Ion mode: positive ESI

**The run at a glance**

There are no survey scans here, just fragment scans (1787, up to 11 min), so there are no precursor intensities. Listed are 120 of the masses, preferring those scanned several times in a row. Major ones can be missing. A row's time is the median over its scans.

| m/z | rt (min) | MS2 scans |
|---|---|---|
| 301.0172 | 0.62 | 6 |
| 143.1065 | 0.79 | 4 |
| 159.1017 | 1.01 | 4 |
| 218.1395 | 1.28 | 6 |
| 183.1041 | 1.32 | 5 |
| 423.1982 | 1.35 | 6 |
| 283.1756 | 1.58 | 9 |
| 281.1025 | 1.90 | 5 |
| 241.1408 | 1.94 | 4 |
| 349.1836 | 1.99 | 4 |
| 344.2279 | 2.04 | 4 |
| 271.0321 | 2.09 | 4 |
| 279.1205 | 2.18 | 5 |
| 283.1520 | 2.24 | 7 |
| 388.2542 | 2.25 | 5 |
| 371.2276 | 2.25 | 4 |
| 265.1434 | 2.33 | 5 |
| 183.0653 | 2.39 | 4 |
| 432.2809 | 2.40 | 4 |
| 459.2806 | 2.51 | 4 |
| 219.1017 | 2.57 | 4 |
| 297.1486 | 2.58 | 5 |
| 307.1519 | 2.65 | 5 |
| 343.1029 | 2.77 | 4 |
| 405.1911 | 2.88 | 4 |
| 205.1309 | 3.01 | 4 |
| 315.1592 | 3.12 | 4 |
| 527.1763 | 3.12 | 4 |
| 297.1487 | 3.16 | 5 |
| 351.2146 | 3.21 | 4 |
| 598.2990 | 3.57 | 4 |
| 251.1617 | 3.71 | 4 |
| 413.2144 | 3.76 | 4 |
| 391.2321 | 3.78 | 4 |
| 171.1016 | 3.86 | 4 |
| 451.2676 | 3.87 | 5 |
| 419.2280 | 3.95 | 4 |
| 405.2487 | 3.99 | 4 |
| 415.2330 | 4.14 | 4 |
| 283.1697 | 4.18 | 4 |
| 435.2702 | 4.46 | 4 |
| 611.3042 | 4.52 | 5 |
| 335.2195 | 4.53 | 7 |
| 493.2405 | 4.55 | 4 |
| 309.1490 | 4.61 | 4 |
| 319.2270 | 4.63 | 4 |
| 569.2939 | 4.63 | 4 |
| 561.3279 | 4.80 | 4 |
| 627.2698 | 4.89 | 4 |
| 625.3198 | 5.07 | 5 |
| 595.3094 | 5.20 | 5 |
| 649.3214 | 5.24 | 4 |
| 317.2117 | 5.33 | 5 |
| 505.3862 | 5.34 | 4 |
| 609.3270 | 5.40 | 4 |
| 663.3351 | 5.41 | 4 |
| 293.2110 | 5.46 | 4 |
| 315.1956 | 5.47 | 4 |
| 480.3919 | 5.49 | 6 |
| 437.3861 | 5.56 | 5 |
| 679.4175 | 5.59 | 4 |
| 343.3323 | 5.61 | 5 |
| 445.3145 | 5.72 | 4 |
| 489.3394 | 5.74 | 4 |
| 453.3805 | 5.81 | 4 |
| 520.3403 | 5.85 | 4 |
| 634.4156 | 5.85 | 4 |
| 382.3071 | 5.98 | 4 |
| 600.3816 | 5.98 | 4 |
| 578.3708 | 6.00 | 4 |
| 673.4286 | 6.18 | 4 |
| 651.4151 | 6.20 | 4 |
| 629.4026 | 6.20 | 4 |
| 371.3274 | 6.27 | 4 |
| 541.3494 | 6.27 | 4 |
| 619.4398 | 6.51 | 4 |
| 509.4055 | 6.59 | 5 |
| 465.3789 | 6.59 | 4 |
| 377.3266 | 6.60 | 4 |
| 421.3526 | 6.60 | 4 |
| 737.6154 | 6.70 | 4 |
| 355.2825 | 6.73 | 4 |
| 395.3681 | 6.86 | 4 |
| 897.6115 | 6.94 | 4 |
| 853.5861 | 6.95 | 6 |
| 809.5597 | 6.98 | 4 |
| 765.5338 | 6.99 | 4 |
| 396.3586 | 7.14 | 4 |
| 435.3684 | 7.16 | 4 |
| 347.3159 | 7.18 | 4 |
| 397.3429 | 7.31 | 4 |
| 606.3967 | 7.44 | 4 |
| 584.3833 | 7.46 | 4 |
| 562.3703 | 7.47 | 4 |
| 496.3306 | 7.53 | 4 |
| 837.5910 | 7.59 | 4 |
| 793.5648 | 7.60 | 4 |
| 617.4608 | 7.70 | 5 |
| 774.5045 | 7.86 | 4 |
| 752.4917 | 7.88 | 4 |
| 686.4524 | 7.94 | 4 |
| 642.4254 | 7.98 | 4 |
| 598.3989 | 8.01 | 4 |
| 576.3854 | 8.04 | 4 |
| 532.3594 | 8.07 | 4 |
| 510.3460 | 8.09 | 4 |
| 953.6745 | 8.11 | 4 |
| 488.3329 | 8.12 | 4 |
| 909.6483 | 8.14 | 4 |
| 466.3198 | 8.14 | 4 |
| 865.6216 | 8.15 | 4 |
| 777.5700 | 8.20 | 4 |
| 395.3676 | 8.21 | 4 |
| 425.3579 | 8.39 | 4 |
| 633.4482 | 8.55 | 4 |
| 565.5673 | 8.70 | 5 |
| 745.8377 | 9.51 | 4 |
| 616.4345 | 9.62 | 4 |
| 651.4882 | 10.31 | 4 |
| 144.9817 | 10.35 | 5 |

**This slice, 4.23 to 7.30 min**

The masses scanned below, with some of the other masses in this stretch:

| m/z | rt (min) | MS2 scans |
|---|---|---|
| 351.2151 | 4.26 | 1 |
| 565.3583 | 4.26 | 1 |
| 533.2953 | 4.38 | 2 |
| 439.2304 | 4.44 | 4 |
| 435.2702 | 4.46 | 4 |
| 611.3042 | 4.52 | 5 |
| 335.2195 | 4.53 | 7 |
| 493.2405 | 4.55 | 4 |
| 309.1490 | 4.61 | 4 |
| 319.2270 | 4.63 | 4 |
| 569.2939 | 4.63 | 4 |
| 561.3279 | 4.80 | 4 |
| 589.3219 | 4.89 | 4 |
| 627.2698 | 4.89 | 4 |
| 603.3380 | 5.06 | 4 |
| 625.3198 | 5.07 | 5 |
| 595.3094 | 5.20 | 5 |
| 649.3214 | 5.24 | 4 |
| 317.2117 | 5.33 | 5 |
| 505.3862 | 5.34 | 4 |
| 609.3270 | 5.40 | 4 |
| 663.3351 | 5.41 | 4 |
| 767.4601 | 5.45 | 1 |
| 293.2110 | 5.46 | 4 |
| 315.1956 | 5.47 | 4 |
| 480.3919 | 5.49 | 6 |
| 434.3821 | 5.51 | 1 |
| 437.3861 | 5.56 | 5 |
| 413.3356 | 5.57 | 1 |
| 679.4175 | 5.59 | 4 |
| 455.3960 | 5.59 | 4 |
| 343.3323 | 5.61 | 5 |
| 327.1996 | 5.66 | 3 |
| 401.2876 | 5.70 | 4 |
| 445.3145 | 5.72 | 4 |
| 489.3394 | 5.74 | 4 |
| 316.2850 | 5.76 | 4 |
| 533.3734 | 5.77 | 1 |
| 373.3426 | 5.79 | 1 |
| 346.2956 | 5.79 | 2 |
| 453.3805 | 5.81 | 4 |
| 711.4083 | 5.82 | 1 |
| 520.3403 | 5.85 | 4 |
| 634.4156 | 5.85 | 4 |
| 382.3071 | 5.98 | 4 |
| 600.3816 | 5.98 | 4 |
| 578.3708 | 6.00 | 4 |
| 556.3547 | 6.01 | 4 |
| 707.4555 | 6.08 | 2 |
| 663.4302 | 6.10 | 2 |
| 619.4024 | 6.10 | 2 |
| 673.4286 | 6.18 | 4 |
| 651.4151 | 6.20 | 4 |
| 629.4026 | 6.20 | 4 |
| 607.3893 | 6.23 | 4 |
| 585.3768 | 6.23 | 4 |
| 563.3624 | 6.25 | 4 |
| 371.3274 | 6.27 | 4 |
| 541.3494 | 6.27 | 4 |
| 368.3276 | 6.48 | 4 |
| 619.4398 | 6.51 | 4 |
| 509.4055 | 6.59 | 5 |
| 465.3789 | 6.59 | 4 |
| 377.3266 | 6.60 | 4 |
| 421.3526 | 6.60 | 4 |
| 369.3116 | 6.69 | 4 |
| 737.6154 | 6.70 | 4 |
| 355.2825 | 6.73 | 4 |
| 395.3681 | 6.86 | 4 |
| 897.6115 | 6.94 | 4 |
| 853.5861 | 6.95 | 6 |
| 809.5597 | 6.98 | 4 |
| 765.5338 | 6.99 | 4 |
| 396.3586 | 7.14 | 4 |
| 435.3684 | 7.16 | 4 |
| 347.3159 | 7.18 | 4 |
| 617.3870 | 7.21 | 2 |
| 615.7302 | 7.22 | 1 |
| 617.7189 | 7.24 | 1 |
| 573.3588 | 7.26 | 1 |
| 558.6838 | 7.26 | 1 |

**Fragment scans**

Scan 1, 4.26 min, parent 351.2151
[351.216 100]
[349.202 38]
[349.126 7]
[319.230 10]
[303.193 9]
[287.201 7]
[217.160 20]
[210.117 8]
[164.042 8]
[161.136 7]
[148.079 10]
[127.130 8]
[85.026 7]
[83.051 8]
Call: Ion formula C20H31O5+; adduct and structure open. This scan alone may not settle the call.

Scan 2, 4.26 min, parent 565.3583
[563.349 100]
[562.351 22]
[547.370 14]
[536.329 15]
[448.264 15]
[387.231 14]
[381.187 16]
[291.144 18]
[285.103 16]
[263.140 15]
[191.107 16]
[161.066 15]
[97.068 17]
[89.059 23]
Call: Low-mass fragments fit 89.059 C4H9O2+. Often a marker: 89.059 (polyethylene glycol unit); isomers are possible. No confident formula. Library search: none.

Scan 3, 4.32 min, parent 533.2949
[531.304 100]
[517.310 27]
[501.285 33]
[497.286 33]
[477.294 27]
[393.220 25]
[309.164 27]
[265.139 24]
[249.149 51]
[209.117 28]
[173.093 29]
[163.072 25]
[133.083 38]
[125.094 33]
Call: No confident formula. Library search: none.

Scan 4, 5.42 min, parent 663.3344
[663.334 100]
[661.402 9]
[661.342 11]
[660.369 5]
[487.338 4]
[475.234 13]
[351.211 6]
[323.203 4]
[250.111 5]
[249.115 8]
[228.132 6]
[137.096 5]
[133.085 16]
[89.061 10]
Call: Tentative composition C33H52NaO12+.

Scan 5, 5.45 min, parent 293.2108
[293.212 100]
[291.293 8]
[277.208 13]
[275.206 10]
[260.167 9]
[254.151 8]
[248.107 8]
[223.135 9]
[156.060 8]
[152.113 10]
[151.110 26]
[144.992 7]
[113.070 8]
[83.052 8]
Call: Ion formula C18H29O3+; adduct and structure open. This scan alone may not settle the call.

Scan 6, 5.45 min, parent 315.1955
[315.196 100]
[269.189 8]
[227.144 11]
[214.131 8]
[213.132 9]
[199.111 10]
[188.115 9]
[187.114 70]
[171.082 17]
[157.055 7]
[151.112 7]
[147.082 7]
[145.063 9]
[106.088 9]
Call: Ion formula C20H27O3+; adduct and structure open.

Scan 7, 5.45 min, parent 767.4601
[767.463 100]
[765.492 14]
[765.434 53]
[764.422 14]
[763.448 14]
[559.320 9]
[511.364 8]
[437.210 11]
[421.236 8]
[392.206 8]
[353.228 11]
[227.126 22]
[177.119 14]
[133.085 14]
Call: No confident formula. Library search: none.

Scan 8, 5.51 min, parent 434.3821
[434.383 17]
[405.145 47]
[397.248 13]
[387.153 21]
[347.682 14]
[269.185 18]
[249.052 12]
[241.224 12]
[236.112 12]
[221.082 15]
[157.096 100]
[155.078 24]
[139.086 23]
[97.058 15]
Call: Low-mass fragments fit 139.086 C7H11N2O+. No confident formula. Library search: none.

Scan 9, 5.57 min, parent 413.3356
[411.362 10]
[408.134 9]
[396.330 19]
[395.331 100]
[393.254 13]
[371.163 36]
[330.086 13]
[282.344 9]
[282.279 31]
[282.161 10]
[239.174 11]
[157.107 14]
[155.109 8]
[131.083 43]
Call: Tentative composition C23H45N2O4+. This scan alone may not settle the call.

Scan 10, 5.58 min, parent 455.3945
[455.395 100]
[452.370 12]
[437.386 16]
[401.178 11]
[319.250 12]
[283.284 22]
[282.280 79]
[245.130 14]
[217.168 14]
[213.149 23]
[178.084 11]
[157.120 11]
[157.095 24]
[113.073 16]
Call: Formula candidates: C25H51N4O3+, score 0.11. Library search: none.

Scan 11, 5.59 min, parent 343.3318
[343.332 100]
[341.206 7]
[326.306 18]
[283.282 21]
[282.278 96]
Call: Ion C20H43N2O2+, likely [M+H]+ of C20H42N2O2; structure open. This scan alone may not settle the call.
Fragment ions:
282.278 C18H36NO+ (C2H7NO lost)
326.306 C20H40NO2+ (NH3 lost)
343.332 C20H43N2O2+ (precursor)

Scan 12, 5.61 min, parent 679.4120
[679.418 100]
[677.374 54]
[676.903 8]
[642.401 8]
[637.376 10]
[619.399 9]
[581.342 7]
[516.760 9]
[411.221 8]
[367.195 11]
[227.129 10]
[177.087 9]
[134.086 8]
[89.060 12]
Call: Low-mass fragments fit 89.060 C4H9O2+. Often a marker: 89.060 (polyethylene glycol unit); isomers are possible. No confident formula. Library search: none.

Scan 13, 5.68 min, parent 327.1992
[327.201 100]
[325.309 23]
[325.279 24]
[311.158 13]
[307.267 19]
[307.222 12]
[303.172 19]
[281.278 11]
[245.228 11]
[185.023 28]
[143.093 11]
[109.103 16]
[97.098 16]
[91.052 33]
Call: No confident formula. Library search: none.

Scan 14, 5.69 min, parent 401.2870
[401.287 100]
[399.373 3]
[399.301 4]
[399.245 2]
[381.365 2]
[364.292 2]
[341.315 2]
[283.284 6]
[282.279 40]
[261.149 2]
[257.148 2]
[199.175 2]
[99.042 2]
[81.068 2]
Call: Ion formula C20H42NaO6+; adduct and structure open. This ion alone may not settle the call.

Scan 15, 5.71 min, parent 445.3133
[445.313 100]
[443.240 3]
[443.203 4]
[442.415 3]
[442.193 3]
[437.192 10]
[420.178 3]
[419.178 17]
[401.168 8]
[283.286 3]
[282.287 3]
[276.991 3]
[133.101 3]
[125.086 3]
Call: Ion formula C22H46NaO7+; adduct and structure open. This ion alone may not settle the call.

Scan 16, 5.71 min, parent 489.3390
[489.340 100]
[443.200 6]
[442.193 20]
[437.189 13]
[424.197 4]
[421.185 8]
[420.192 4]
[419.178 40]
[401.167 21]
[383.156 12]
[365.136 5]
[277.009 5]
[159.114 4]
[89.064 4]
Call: Tentative composition C24H50NaO8+. This ion alone may not settle the call. Much of the strong signal is not assigned to this ion.

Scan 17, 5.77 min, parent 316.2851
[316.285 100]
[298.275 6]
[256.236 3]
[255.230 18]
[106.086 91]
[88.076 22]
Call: Ion C18H38NO3+, likely [M+H]+ of C18H37NO3; structure open. This scan alone may not settle the call.
Fragment ions:
88.076 C4H10NO+
106.086 C4H12NO2+
316.285 C18H38NO3+ (precursor)
Ranked candidates for C18H37NO3 [M+H]+:
N,N-bis(2-hydroxyethyl)tetradecanamide, CCCCCCCCCCCCCC(=O)N(CCO)CCO 17%
not listed 83%

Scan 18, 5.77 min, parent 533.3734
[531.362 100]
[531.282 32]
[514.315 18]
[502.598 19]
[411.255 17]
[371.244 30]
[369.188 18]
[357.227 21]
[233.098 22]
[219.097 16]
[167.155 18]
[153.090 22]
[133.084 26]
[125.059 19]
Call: Low-mass fragments fit 167.155 C10H19N2+. No confident formula. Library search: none.

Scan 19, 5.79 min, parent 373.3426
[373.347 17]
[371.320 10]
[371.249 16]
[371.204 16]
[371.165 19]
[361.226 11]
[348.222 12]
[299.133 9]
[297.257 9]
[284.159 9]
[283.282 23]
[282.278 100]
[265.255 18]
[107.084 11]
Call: Tentative composition C21H45N2O3+.

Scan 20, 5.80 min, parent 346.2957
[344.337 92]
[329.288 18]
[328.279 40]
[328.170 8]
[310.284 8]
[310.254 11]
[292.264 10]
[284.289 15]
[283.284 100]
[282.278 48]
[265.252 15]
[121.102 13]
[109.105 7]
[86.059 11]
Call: Tentative composition C19H40NO4+.

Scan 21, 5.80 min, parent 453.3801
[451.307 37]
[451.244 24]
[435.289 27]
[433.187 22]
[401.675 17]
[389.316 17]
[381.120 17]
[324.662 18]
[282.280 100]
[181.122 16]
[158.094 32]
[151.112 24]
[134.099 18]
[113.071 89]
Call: Low-mass fragments fit 151.112 C10H15O+, 113.071 C5H9N2O+. No confident formula. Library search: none.

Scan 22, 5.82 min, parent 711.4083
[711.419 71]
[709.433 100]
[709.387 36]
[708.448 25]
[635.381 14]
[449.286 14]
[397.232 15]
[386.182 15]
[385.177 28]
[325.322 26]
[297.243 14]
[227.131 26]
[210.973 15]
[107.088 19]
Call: Tentative composition C39H60NaO10+. This ion alone may not settle the call.

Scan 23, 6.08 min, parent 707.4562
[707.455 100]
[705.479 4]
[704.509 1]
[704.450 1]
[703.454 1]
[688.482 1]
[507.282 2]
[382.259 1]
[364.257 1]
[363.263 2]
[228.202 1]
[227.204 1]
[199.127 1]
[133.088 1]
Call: Tentative composition C34H68NaO13+. This scan alone may not settle the call.

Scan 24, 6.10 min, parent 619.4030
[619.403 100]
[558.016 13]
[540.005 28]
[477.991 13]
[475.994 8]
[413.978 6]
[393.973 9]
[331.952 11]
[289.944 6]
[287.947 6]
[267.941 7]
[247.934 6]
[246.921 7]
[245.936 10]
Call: Tentative composition C30H60NaO11+. This scan alone may not settle the call.

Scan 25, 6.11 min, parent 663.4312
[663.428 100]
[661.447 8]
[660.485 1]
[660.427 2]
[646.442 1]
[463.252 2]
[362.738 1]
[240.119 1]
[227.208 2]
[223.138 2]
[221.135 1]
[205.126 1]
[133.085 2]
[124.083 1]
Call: Tentative composition C32H64NaO12+. This ion alone may not settle the call.

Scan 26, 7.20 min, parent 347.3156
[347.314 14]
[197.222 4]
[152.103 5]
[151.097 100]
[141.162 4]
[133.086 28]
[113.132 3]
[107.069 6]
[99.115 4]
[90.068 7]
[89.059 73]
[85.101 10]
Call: Likely 2-[2-(2-tetradecoxyethoxy)ethoxy]ethanol, CCCCCCCCCCCCCCOCCOCCOCCO or a close isomer (C20H42O4, [M+H]+).
Fragment ions:
85.101 C6H13+
107.069 C4H11O3+
151.097 C6H15O4+ (C14H28 lost)
347.314 C20H43O4+ (precursor)

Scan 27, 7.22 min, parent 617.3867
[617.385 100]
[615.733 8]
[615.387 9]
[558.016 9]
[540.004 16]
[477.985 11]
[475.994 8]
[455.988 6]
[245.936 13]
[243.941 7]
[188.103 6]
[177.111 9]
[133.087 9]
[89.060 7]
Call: Tentative composition C30H58NaO11+. This spectrum alone may not be enough to confirm it.

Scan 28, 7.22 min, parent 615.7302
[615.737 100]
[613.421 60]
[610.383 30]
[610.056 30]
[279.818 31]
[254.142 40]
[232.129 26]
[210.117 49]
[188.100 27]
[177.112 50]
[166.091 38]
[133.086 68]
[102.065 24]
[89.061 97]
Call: Low-mass fragments fit 133.086 C6H13O3+. Often a marker: 133.086 (polyethylene glycol unit); isomers are possible. No confident formula. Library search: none.

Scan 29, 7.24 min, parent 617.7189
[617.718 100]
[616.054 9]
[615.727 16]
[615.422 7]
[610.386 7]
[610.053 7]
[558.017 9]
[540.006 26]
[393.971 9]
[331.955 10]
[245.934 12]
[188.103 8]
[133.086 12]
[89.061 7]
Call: Reads as inorganic or metal-containing ion.

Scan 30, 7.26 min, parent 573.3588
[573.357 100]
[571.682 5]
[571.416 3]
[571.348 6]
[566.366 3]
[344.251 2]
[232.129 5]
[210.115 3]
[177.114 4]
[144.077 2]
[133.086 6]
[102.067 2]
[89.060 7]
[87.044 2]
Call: Low-mass fragments fit 144.077 C5H10N3O2+, 133.086 C6H13O3+, 89.060 C4H9O2+, 87.044 C4H7O2+. Often a marker: 133.086 (polyethylene glycol unit), 89.060 (polyethylene glycol unit); isomers are possible. No confident formula. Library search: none.

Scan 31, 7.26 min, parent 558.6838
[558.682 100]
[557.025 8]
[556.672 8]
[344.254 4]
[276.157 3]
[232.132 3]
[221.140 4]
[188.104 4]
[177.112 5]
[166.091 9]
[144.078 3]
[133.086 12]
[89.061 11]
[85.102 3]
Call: Low-mass fragments fit 133.086 C6H13O3+. Often a marker: 133.086 (polyethylene glycol unit); isomers are possible. No confident formula. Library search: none.

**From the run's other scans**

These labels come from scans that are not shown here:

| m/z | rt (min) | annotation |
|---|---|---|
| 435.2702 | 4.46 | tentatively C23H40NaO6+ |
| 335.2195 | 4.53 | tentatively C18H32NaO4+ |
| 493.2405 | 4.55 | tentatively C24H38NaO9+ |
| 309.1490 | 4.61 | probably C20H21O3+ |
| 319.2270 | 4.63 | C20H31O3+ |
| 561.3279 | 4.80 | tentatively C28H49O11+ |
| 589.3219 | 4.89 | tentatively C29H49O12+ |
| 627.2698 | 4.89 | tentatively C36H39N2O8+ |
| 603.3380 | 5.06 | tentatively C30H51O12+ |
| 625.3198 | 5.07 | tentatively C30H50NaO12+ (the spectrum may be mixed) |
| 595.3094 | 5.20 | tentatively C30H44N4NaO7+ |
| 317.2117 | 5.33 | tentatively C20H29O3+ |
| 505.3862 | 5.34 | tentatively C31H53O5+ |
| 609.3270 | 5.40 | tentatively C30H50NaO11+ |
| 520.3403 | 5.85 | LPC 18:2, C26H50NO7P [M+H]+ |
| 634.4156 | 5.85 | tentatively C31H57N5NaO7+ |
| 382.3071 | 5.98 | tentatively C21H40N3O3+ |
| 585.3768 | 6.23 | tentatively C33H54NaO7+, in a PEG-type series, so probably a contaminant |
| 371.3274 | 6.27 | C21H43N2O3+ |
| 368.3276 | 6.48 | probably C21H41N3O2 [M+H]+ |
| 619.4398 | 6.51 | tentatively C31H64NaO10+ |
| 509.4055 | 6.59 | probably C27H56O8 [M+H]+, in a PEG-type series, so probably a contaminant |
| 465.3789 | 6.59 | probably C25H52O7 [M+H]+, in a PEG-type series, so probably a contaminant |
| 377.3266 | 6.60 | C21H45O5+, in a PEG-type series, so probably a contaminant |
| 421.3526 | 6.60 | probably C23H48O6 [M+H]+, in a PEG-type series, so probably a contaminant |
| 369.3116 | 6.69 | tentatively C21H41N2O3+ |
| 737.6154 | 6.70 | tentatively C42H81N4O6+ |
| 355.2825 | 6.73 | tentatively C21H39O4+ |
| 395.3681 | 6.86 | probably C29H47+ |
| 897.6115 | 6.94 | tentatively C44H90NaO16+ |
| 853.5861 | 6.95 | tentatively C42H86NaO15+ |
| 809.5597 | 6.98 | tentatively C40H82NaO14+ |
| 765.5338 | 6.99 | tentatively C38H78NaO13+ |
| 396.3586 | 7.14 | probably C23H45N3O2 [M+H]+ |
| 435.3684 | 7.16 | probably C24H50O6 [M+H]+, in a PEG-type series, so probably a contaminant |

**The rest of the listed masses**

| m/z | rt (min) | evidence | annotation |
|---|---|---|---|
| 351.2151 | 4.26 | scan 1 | probably C20H31O5+ |
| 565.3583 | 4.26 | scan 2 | unassigned |
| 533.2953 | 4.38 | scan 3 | unassigned |
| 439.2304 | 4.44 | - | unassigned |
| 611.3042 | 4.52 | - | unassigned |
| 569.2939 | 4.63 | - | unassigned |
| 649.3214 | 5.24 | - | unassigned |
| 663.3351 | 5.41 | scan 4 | tentatively C33H52NaO12+ |
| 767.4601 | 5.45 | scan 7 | unassigned |
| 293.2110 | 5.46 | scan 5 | probably C18H29O3+ |
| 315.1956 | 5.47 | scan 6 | probably C20H27O3+ |
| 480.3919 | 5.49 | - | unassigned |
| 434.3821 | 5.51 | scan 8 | unassigned |
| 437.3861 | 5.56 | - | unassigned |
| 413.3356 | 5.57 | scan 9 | tentatively C23H45N2O4+ |
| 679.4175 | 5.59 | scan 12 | unassigned |
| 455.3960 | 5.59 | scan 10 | unassigned |
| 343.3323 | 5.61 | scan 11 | probably C20H42N2O2 [M+H]+ |
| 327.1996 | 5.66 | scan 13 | unassigned |
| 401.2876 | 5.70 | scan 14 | probably C20H42NaO6+ |
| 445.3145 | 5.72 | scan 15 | probably C22H46NaO7+ |
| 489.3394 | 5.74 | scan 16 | tentatively C24H50NaO8+ (the spectrum may be mixed) |
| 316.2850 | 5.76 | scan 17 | probably C18H37NO3 [M+H]+ |
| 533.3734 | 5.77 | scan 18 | unassigned |
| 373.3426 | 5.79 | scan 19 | tentatively C21H45N2O3+ |
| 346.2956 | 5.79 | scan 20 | tentatively C19H40NO4+ |
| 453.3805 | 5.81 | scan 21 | unassigned |
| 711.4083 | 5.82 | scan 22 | tentatively C39H60NaO10+ |
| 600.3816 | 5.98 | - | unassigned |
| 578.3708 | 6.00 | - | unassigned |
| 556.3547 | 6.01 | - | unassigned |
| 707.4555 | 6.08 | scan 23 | tentatively C34H68NaO13+ |
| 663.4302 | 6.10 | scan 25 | tentatively C32H64NaO12+ |
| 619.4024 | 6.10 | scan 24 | tentatively C30H60NaO11+ |
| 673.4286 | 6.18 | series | likely a PEG-type polymer or detergent, one of a series 44.026 Da apart in neutral mass |
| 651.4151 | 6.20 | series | likely a PEG-type polymer or detergent, one of a series 44.026 Da apart in neutral mass |
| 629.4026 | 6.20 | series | likely a PEG-type polymer or detergent, one of a series 44.026 Da apart in neutral mass |
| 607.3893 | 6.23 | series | likely a PEG-type polymer or detergent, one of a series 44.026 Da apart in neutral mass |
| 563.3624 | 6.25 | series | likely a PEG-type polymer or detergent, one of a series 44.026 Da apart in neutral mass |
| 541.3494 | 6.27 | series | likely a PEG-type polymer or detergent, one of a series 44.026 Da apart in neutral mass |
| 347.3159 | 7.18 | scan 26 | likely 2-[2-(2-tetradecoxyethoxy)ethoxy]ethanol or an isomer, C20H42O4 [M+H]+, usually a lab contaminant |
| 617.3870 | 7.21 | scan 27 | tentatively C30H58NaO11+ |
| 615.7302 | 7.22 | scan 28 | unassigned |
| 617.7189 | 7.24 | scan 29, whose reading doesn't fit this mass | unassigned |
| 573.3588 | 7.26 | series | likely a PEG-type polymer or detergent, one of a series 44.026 Da apart in neutral mass |
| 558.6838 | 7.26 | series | likely a PEG-type polymer or detergent, one of a series 44.026 Da apart in neutral mass |